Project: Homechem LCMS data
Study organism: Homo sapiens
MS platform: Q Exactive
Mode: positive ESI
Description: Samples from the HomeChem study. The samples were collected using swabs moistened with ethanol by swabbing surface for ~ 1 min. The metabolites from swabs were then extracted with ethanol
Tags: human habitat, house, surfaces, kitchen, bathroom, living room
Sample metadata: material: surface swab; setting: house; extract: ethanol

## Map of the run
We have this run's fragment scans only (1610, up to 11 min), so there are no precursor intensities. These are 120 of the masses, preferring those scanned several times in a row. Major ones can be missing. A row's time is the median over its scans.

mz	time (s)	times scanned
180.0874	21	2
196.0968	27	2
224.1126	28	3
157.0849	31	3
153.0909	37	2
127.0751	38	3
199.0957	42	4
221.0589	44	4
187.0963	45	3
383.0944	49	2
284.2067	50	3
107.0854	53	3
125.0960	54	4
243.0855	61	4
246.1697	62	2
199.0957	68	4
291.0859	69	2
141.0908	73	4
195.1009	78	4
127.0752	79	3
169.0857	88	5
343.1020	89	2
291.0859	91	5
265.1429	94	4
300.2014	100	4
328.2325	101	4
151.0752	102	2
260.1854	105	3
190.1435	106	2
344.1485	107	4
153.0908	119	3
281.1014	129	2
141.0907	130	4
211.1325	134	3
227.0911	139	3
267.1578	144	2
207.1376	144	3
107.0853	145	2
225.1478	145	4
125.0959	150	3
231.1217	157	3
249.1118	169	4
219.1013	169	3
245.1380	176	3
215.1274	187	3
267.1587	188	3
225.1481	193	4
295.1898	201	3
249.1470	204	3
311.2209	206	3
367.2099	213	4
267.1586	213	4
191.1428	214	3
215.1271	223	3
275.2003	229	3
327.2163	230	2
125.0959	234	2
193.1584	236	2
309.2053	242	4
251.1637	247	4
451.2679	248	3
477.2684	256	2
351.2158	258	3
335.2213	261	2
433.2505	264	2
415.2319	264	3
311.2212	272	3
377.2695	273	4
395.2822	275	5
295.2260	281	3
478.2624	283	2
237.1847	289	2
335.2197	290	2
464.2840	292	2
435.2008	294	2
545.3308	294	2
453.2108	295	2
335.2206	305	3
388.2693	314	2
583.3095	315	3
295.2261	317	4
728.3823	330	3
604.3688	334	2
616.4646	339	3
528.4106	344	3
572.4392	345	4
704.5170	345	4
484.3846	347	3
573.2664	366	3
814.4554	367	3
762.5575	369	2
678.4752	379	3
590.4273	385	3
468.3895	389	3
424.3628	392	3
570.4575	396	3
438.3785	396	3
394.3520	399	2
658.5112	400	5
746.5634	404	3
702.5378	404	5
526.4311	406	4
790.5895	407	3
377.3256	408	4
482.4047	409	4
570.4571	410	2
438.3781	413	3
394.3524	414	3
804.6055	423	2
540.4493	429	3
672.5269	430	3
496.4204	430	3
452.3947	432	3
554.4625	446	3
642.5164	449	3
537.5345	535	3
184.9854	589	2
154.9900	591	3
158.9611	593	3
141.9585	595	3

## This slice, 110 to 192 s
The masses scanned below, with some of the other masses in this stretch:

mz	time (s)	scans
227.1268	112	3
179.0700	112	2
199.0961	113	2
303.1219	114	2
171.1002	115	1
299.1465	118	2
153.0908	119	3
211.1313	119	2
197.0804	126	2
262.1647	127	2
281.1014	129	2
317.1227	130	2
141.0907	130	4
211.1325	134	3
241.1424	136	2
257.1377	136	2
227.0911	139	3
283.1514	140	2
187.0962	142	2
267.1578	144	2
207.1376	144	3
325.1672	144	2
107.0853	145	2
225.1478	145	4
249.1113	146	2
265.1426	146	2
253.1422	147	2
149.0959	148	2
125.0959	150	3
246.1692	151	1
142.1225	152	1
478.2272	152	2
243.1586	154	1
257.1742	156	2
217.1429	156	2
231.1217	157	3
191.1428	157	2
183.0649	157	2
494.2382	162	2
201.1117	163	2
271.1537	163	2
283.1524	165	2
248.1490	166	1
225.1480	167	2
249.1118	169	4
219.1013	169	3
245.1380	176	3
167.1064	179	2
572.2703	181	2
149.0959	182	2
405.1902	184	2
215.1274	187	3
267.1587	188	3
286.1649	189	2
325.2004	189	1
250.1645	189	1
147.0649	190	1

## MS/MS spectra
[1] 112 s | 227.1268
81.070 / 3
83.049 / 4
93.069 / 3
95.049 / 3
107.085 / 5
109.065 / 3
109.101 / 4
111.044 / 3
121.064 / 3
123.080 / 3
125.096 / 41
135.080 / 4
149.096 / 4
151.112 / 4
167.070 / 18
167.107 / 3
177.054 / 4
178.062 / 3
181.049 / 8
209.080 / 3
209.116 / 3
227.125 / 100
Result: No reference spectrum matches. Formula candidates: C12H19O4+ 0.84. If right, neutral C12H18O4, [M+H]+. If C12H19O4+: assigned product ions: 167.107 C10H15O2+, 167.070 C9H11O3+, 151.112 C10H15O+, 149.096 C10H13O+, 135.080 C9H11O+, 125.096 C8H13O+, 123.080 C8H11O+, 121.064 C8H9O+, 111.044 C6H7O2+, 109.101 C8H13+, 109.065 C7H9O+, 107.085 C8H11+, 95.049 C6H7O+, 93.069 C7H9+, 83.049 C5H7O+, 81.070 C6H9+.

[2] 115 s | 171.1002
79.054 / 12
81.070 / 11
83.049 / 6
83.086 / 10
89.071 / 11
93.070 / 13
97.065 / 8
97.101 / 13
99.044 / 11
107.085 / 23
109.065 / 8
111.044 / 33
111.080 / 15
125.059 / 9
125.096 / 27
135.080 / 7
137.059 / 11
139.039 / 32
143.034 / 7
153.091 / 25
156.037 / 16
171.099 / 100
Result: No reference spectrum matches. No formula scored well. Neutral losses: H2O to 153.091, CH2O2 to 125.096, C2H4O2 to 111.080, CH2O2 + H2O to 107.085. Fragments with one fitting formula: 125.096 C8H13O+, 125.059 C7H9O2+, 111.080 C7H11O+, 111.044 C6H7O2+, 109.065 C7H9O+, 107.085 C8H11+, 99.044 C5H7O2+, 97.101 C7H13+, 97.065 C6H9O+, 93.070 C7H9+, 83.086 C6H11+, 83.049 C5H7O+, 81.070 C6H9+, 79.054 C6H7+.

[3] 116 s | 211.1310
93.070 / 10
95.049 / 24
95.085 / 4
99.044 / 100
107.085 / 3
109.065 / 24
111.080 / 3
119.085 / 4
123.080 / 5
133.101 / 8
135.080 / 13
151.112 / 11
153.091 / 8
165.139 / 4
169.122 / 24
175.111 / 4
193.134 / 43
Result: Tentative composition C10H20NaO3+. The call may need more than this one scan. (p = 0.71).
Peaks:
  169.122 = C10H17O2+
  151.112 = C10H15O+
  133.101 = C10H13+
  123.080 = C8H11O+
  119.085 = C9H11+
  109.065 = C7H9O+
  99.044 = C5H7O2+
  95.085 = C7H11+
  95.049 = C6H7O+
  93.070 = C7H9+

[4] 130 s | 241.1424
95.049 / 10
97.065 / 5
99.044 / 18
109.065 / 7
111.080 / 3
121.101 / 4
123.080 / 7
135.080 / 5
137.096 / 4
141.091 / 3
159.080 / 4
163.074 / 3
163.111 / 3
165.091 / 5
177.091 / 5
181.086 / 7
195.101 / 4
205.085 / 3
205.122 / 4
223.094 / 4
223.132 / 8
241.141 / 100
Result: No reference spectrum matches. Formula candidates: C13H21O4+ 0.88. If right, neutral C13H20O4, [M+H]+. If C13H21O4+: peaks explained: 223.132 C13H19O3+, 205.122 C13H17O2+, 195.101 C11H15O3+, 181.086 C10H13O3+, 177.091 C11H13O2+, 165.091 C10H13O2+, 163.111 C11H15O+, 163.074 C10H11O2+, 159.080 C11H11O+, 141.091 C8H13O2+, 137.096 C9H13O+, 135.080 C9H11O+, 123.080 C8H11O+, 121.101 C9H13+, 111.080 C7H11O+, 109.065 C7H9O+, 99.044 C5H7O2+, 97.065 C6H9O+, 95.049 C6H7O+. Neutral losses: H2O to 223.132, 2 H2O to 205.122, C2H6O to 195.101.

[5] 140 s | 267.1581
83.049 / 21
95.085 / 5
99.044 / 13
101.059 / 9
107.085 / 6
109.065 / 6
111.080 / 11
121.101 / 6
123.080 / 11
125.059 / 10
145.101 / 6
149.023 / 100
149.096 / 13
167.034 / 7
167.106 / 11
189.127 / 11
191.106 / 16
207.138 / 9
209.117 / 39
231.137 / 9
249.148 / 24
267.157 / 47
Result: Tentative composition C15H23O4+. (p = 0.80).
Peaks:
  267.157 = C15H23O4+ precursor
  249.148 = C15H21O3+ loss of H2O
  231.137 = C15H19O2+ loss of 2 H2O
  209.117 = C12H17O3+ loss of C3H6O
  207.138 = C13H19O2+ loss of C2H4O2
  191.106 = C12H15O2+ loss of C3H8O2
  189.127 = C13H17O+ loss of C2H6O3
  167.106 = C10H15O2+ loss of C5H8O2
  167.034 = C8H7O4+ loss of C7H16
  149.096 = C10H13O+ loss of C5H10O3
  145.101 = C11H13+ loss of C4H10O4
  125.059 = C7H9O2+ loss of C8H14O2
  123.080 = C8H11O+ loss of C7H12O3
  121.101 = C9H13+ loss of C6H10O4
  111.080 = C7H11O+ loss of C8H12O3
  109.065 = C7H9O+ loss of C8H14O3
  107.085 = C8H11+ loss of C7H12O4
  101.059 = C5H9O2+ loss of C10H14O2
  99.044 = C5H7O2+ loss of C10H16O2
  95.085 = C7H11+ loss of C8H12O4
  83.049 = C5H7O+ loss of C10H16O3
Possible structures (probability):
  Dihydroartemisinin, CC1CCC2C(C)C(O)OC3OC4(C)CCC1C32OO4 as [M+H-H2O]+: 7%
  CC1=COC2OC3(C)CCC4C(C)CCC1C24OO3 as [M+H]+: 4%
  something else: 89%

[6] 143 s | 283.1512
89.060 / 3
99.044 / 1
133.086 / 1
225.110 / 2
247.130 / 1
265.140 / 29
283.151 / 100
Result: C13H24NaO5+; most likely C13H24O5 as [M+Na]+. No structure assigned. (p = 0.81).
Peaks:
  283.151 = C13H24NaO5+ precursor
  265.140 = C13H22NaO4+ loss of H2O
  225.110 = C10H18NaO4+ loss of C3H6O
  89.060 = C4H9O2+ loss of C9H15NaO3

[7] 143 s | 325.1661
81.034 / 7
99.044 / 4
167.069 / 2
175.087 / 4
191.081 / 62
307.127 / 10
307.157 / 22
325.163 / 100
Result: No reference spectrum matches. Formula candidates: C17H26ClN2O2+ 0.11. Fragments with one fitting formula: 99.044 C5H7O2+, 81.034 C5H5O+.

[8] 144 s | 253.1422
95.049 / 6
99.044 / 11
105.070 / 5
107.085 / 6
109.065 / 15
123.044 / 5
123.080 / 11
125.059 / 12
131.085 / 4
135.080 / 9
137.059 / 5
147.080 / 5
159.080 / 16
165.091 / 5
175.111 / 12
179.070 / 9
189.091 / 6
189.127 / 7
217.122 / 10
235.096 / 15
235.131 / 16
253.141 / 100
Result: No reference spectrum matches. No formula scored well. Neutral losses: H2O to 235.131, 2 H2O to 217.122, CH2O2 + H2O to 189.127, C6H10O4 to 107.085. Fragments with one fitting formula: 165.091 C10H13O2+, 135.080 C9H11O+, 131.085 C10H11+, 125.059 C7H9O2+, 123.080 C8H11O+, 123.044 C7H7O2+, 109.065 C7H9O+, 107.085 C8H11+, 105.070 C8H9+, 99.044 C5H7O2+, 95.049 C6H7O+.

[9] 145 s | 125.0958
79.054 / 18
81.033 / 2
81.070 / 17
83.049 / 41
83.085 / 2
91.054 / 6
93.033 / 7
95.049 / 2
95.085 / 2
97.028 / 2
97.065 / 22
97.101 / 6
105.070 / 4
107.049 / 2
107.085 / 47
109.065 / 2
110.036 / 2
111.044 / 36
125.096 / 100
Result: C8H13O+; most likely C8H12O as [M+H]+. No structure assigned. (p = 0.79). Likely class: Organooxygen compounds.
Peaks:
  125.096 = C8H13O+ precursor
  109.065 = C7H9O+ loss of CH4
  107.085 = C8H11+ loss of H2O
  97.101 = C7H13+ loss of CO
  97.065 = C6H9O+ loss of C2H4
  95.049 = C6H7O+ loss of C2H6
  91.054 = C7H7+
  83.085 = C6H11+ loss of C2H2O
  83.049 = C5H7O+ loss of C3H6
  81.070 = C6H9+ loss of C2H4O
  79.054 = C6H7+ loss of C2H6O
Possible structures for C8H12O [M+H]+ (probability):
  2,4-dimethylcyclohex-2-en-1-one, CC1=CC(C)CCC1=O: 3%
  3,4-dimethylcyclohex-2-en-1-one, CC1=CC(=O)CCC1C: 3%
  1-(5-methylcyclopenten-1-yl)ethanone, CC(=O)C1=CCCC1C: 3%
  2,3-Dimethyl-2-cyclohexen-1-one, CC1=C(C)C(=O)CCC1: 3%
  something else: 88%

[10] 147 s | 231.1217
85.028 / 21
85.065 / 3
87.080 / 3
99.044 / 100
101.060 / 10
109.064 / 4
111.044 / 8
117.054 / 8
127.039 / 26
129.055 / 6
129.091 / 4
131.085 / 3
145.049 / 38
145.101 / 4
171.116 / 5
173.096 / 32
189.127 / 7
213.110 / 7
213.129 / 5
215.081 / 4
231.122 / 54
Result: Tentative composition C11H19O5+. A better scan would help confirm this. (p = 0.55).
Peaks:
  231.122 = C11H19O5+ precursor
  145.049 = C6H9O4+ loss of C5H10O
  129.091 = C7H13O2+ loss of C4H6O3
  129.055 = C6H9O3+ loss of C5H10O2
  127.039 = C6H7O3+ loss of C5H12O2
  117.054 = C5H9O3+ loss of C6H10O2
  111.044 = C6H7O2+ loss of C5H12O3
  101.060 = C5H9O2+ loss of C6H10O3
  99.044 = C5H7O2+ loss of C6H12O3
  85.028 = C4H5O2+ loss of C7H14O3
Possible structures for C11H18O5 [M+H]+ (probability):
  8-(oxiran-2-ylmethoxy)-8-oxooctanoic acid, O=C(O)CCCCCCC(=O)OCC1CO1: 11%
  something else: 89%

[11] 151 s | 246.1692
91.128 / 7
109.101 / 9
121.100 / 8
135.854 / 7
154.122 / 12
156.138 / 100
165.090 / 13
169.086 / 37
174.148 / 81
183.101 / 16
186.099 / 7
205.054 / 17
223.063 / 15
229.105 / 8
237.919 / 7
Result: Tentative composition C12H24NO4+. (p = 0.61).
Peaks:
  183.101 = C10H15O3+
  174.148 = C9H20NO2+ loss of C3H4O2
  169.086 = C9H13O3+
  165.090 = C10H13O2+
  156.138 = C9H18NO+ loss of C3H6O3
  154.122 = C9H16NO+ loss of C3H8O3
  121.100 = C9H13+
  109.101 = C8H13+ loss of C4H11NO4

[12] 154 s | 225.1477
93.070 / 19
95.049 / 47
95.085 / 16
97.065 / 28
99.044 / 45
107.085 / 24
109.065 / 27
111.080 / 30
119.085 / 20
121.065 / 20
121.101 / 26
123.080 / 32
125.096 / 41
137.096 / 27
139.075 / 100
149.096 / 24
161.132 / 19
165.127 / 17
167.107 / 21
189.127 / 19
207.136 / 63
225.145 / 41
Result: C13H21O3+; most likely C13H20O3 as [M+H]+. No structure assigned. (p = 0.76).
Peaks:
  189.127 = C13H17O+ loss of 2 H2O
  167.107 = C10H15O2+ loss of C3H6O
  165.127 = C11H17O+ loss of C2H4O2
  161.132 = C12H17+ loss of CH2O2 + H2O
  149.096 = C10H13O+ loss of C3H8O2
  139.075 = C8H11O2+ loss of C5H10O
  137.096 = C9H13O+ loss of C4H8O2
  125.096 = C8H13O+ loss of C5H8O2
  123.080 = C8H11O+ loss of C5H10O2
  121.101 = C9H13+ loss of C4H8O3
  121.065 = C8H9O+ loss of C5H12O2
  119.085 = C9H11+ loss of C4H10O3
  111.080 = C7H11O+ loss of C6H10O2
  109.065 = C7H9O+ loss of C6H12O2
  107.085 = C8H11+ loss of C5H10O3
  99.044 = C5H7O2+ loss of C8H14O
  97.065 = C6H9O+ loss of C7H12O2
  95.085 = C7H11+ loss of C6H10O3
  95.049 = C6H7O+ loss of C7H14O2
  93.070 = C7H9+ loss of C6H12O3

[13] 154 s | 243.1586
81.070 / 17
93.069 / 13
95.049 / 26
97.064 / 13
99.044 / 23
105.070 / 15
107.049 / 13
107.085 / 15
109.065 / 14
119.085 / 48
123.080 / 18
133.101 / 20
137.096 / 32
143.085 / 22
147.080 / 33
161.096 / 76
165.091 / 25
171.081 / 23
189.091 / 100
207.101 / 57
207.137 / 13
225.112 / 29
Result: C13H23O4+; most likely C13H22O4 as [M+H]+. No structure assigned. (p = 0.80).
Peaks:
  207.137 = C13H19O2+ loss of 2 H2O
  165.091 = C10H13O2+
  161.096 = C11H13O+
  147.080 = C10H11O+
  143.085 = C11H11+
  137.096 = C9H13O+ loss of C4H10O3
  133.101 = C10H13+
  123.080 = C8H11O+ loss of C5H12O3
  119.085 = C9H11+
  109.065 = C7H9O+ loss of C6H14O3
  107.085 = C8H11+ loss of C5H12O4
  107.049 = C7H7O+
  105.070 = C8H9+
  99.044 = C5H7O2+ loss of C8H16O2
  97.064 = C6H9O+ loss of C7H14O3
  95.049 = C6H7O+ loss of C7H16O3
  93.069 = C7H9+ loss of C6H14O4
  81.070 = C6H9+ loss of C7H14O4

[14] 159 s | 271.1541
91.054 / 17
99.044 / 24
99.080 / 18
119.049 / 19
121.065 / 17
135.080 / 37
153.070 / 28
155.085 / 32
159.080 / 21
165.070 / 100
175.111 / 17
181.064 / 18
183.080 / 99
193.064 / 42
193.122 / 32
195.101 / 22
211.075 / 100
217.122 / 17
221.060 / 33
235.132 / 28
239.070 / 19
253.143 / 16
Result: Tentative composition C14H23O5+. A better scan would help confirm this. (p = 0.85).
Peaks:
  253.143 = C14H21O4+ loss of H2O
  235.132 = C14H19O3+ loss of 2 H2O
  217.122 = C14H17O2+ loss of 3 H2O
  195.101 = C11H15O3+ loss of C3H8O2
  193.122 = C12H17O2+ loss of C2H6O3
  183.080 = C13H11O+
  175.111 = C12H15O+
  159.080 = C11H11O+
  155.085 = C12H11+
  153.070 = C12H9+
  135.080 = C9H11O+ loss of C5H12O4
  121.065 = C8H9O+ loss of C6H14O4
  119.049 = C8H7O+
  99.080 = C6H11O+ loss of C8H12O4
  99.044 = C5H7O2+ loss of C9H16O3
  91.054 = C7H7+ loss of C7H16O5

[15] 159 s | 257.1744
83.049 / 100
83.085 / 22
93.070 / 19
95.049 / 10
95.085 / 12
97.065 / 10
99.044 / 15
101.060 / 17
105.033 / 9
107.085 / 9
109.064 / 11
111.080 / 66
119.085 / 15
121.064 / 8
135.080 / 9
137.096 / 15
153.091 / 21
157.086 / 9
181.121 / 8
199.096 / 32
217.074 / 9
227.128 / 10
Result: Tentative composition C14H25O4+. (p = 0.81).
Peaks:
  227.128 = C12H19O4+ loss of C2H6
  199.096 = C10H15O4+ loss of C4H10
  181.121 = C11H17O2+ loss of C3H8O2
  157.086 = C8H13O3+ loss of C6H12O
  153.091 = C9H13O2+ loss of C5H12O2
  137.096 = C9H13O+ loss of C5H12O3
  135.080 = C9H11O+
  121.064 = C8H9O+
  119.085 = C9H11+
  111.080 = C7H11O+ loss of C7H14O3
  109.064 = C7H9O+ loss of C7H16O3
  107.085 = C8H11+ loss of C6H14O4
  105.033 = C7H5O+
  101.060 = C5H9O2+ loss of C9H16O2
  99.044 = C5H7O2+ loss of C9H18O2
  97.065 = C6H9O+ loss of C8H16O3
  95.085 = C7H11+ loss of C7H14O4
  95.049 = C6H7O+ loss of C8H18O3
  93.070 = C7H9+ loss of C7H16O4
  83.085 = C6H11+ loss of C8H14O4
  83.049 = C5H7O+ loss of C9H18O3

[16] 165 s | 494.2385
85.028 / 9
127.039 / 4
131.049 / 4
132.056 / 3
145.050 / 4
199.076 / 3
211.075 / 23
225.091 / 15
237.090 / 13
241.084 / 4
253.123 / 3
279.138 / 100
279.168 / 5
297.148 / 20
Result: C25H36NO9+; most likely C25H32O9 as [M+NH4]+. No structure assigned. Some main peaks are unassigned, so the spectrum may be mixed.

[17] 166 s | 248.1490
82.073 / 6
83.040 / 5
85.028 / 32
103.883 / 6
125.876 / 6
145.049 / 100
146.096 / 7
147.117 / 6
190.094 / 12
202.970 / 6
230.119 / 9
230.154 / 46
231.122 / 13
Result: Tentative composition C11H22NO5+. (p = 0.73).
Peaks:
  231.122 = C11H19O5+ loss of NH3
  146.096 = C10H12N+
  145.049 = C6H9O4+ loss of C5H13NO
  85.028 = C4H5O2+ loss of C7H17NO3

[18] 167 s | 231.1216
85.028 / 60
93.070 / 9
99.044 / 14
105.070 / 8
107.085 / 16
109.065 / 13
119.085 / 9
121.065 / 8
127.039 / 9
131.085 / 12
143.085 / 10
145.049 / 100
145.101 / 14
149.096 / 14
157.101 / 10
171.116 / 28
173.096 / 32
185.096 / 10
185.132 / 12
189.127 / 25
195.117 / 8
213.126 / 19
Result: Tentative composition C11H19O5+. A better scan would help confirm this. (p = 0.52).
Peaks:
  149.096 = C10H13O+
  145.049 = C6H9O4+ loss of C5H10O
  131.085 = C10H11+
  127.039 = C6H7O3+ loss of C5H12O2
  121.065 = C8H9O+
  119.085 = C9H11+
  109.065 = C7H9O+ loss of C4H10O4
  107.085 = C8H11+ loss of C3H8O5
  105.070 = C8H9+
  99.044 = C5H7O2+ loss of C6H12O3
  93.070 = C7H9+ loss of C4H10O5
  85.028 = C4H5O2+ loss of C7H14O3
Possible structures for C11H18O5 [M+H]+ (probability):
  8-(oxiran-2-ylmethoxy)-8-oxooctanoic acid, O=C(O)CCCCCCC(=O)OCC1CO1: 11%
  something else: 89%

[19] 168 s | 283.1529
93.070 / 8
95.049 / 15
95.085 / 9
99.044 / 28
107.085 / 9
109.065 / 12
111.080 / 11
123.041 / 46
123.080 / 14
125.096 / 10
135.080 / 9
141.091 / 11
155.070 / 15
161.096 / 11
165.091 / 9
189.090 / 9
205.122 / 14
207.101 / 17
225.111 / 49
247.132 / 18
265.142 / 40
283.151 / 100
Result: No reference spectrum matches. No formula scored well. Neutral losses: H2O to 265.142, 2 H2O to 247.132. Fragments with one fitting formula: 155.070 C8H11O3+, 141.091 C8H13O2+, 135.080 C9H11O+, 125.096 C8H13O+, 123.080 C8H11O+, 111.080 C7H11O+, 109.065 C7H9O+, 107.085 C8H11+, 99.044 C5H7O2+, 95.085 C7H11+, 95.049 C6H7O+, 93.070 C7H9+.

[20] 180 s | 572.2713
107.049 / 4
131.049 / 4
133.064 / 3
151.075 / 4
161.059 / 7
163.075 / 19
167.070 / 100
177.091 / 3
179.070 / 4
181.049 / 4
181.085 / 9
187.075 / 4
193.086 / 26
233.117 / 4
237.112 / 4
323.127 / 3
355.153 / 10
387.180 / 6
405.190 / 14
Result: [M+NH4]+ of C27H38O12; a weak lead is Ssioriside, COc1cc(CC(CO)C(COC2OCC(O)C(O)C2O)Cc2cc(OC)c(O)c(OC)c2)cc(OC)c1O or something close to it. (p = 0.69). Likely class: Lignan glycosides.
Peaks:
  405.190 = C22H29O7+ loss of C5H13NO5
  237.112 = C13H17O4+
  233.117 = C14H17O3+
  193.086 = C11H13O3+
  181.085 = C10H13O3+
  181.049 = C9H9O4+
  167.070 = C9H11O3+
  163.075 = C10H11O2+
  161.059 = C10H9O2+
  131.049 = C9H7O+

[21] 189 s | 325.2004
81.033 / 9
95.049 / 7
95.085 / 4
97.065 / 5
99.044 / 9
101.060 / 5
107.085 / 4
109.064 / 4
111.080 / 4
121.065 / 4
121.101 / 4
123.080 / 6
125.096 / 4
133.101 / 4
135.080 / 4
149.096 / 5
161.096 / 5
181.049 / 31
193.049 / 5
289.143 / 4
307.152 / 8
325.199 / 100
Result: C18H29O5+; most likely C18H28O5 as [M+H]+. No structure assigned. A better scan would help confirm this. (p = 0.82).
Peaks:
  325.199 = C18H29O5+ precursor
  181.049 = C9H9O4+ loss of C9H20O
  161.096 = C11H13O+ loss of C7H16O4
  149.096 = C10H13O+ loss of C8H16O4
  135.080 = C9H11O+ loss of C9H18O4
  133.101 = C10H13+ loss of C8H16O5
  125.096 = C8H13O+
  123.080 = C8H11O+
  121.101 = C9H13+
  121.065 = C8H9O+
  111.080 = C7H11O+
  109.064 = C7H9O+
  107.085 = C8H11+
  101.060 = C5H9O2+
  99.044 = C5H7O2+
  97.065 = C6H9O+
  95.085 = C7H11+
  95.049 = C6H7O+
  81.033 = C5H5O+

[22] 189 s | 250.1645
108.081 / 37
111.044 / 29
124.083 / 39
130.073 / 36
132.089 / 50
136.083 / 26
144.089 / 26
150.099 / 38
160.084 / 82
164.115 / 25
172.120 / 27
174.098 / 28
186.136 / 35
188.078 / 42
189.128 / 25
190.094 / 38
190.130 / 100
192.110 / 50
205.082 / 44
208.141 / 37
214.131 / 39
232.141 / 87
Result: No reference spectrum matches. No formula scored well.

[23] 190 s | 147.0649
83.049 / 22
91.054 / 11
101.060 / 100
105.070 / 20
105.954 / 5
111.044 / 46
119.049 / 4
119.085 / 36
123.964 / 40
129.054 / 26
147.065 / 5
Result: [M+H]+ of C6H10O4; a weak lead is adipic acid, O=C(O)CCCCC(=O)O or something close to it. (p = 0.52).
Peaks:
  147.065 = C6H11O4+ precursor
  129.054 = C6H9O3+ loss of H2O
  111.044 = C6H7O2+ loss of 2 H2O
  101.060 = C5H9O2+ loss of CH2O2
  83.049 = C5H7O+ loss of CH2O2 + H2O
Possible structures for C6H10O4 [M+H]+ (probability):
  adipic acid, O=C(O)CCCCC(=O)O: 24%
  something else: 76%

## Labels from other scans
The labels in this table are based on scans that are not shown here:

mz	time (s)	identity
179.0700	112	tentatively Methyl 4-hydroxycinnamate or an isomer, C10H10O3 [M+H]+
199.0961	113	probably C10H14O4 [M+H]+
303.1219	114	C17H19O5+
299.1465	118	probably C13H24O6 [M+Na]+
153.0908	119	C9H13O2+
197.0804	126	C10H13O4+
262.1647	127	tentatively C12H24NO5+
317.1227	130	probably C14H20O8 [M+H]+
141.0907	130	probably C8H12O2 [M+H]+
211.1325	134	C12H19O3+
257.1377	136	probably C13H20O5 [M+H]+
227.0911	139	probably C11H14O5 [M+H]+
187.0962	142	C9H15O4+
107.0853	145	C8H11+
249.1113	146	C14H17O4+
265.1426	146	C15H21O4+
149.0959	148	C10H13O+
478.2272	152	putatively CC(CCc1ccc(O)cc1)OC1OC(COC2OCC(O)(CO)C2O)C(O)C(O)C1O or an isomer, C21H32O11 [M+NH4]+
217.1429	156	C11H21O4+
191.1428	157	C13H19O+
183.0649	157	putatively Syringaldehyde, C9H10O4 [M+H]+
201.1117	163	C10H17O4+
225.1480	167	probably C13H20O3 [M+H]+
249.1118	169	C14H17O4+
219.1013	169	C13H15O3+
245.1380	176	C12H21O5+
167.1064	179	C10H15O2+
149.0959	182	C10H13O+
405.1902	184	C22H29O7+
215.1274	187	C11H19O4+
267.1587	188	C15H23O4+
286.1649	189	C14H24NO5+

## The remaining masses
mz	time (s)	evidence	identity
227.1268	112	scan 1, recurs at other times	unassigned (perhaps background, or a peak's tail)
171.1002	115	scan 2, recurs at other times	unassigned (perhaps background, or a peak's tail)
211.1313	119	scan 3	tentatively C10H20NaO3+
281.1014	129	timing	probably [M+H-2H2O]+ of the molecule that gives 317.1227 (C14H20O8)
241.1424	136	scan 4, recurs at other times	unassigned (perhaps background, or a peak's tail)
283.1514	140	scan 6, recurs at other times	probably C13H24O5 [M+Na]+ (perhaps background, or a peak's tail)
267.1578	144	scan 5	tentatively C15H23O4+
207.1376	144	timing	probably [M+H-H2O]+ of the molecule that gives 225.1478 (C13H20O3)
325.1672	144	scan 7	unassigned
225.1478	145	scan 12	probably C13H20O3 [M+H]+
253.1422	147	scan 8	unassigned
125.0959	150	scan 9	probably C8H12O [M+H]+
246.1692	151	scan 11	tentatively C12H24NO4+
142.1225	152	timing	probably [M+NH4]+ of the molecule that gives 125.0959 (C8H12O)
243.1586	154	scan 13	probably C13H22O4 [M+H]+
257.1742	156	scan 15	tentatively C14H25O4+
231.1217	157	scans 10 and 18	tentatively C11H19O5+
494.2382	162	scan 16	probably C25H32O9 [M+NH4]+ (the spectrum may be mixed)
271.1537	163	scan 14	tentatively C14H23O5+
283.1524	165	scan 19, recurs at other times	unassigned (perhaps background, or a peak's tail)
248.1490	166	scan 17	tentatively C11H22NO5+
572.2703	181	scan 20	tentatively Ssioriside or an isomer, C27H38O12 [M+NH4]+
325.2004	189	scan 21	probably C18H28O5 [M+H]+
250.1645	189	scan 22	unassigned
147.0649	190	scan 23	tentatively adipic acid or an isomer, C6H10O4 [M+H]+

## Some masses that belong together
- At 130 s, 2 masses probably come from one molecule, C14H20O8: 317.1227 [M+H]+ and 281.1014 [M+H-2H2O]+.
- At 145 s, 2 masses probably come from one molecule, C13H20O3: 225.1478 [M+H]+ and 207.1376 [M+H-H2O]+.
- At 150 s, 2 masses probably come from one molecule, C8H12O: 125.0959 [M+H]+ and 142.1225 [M+NH4]+.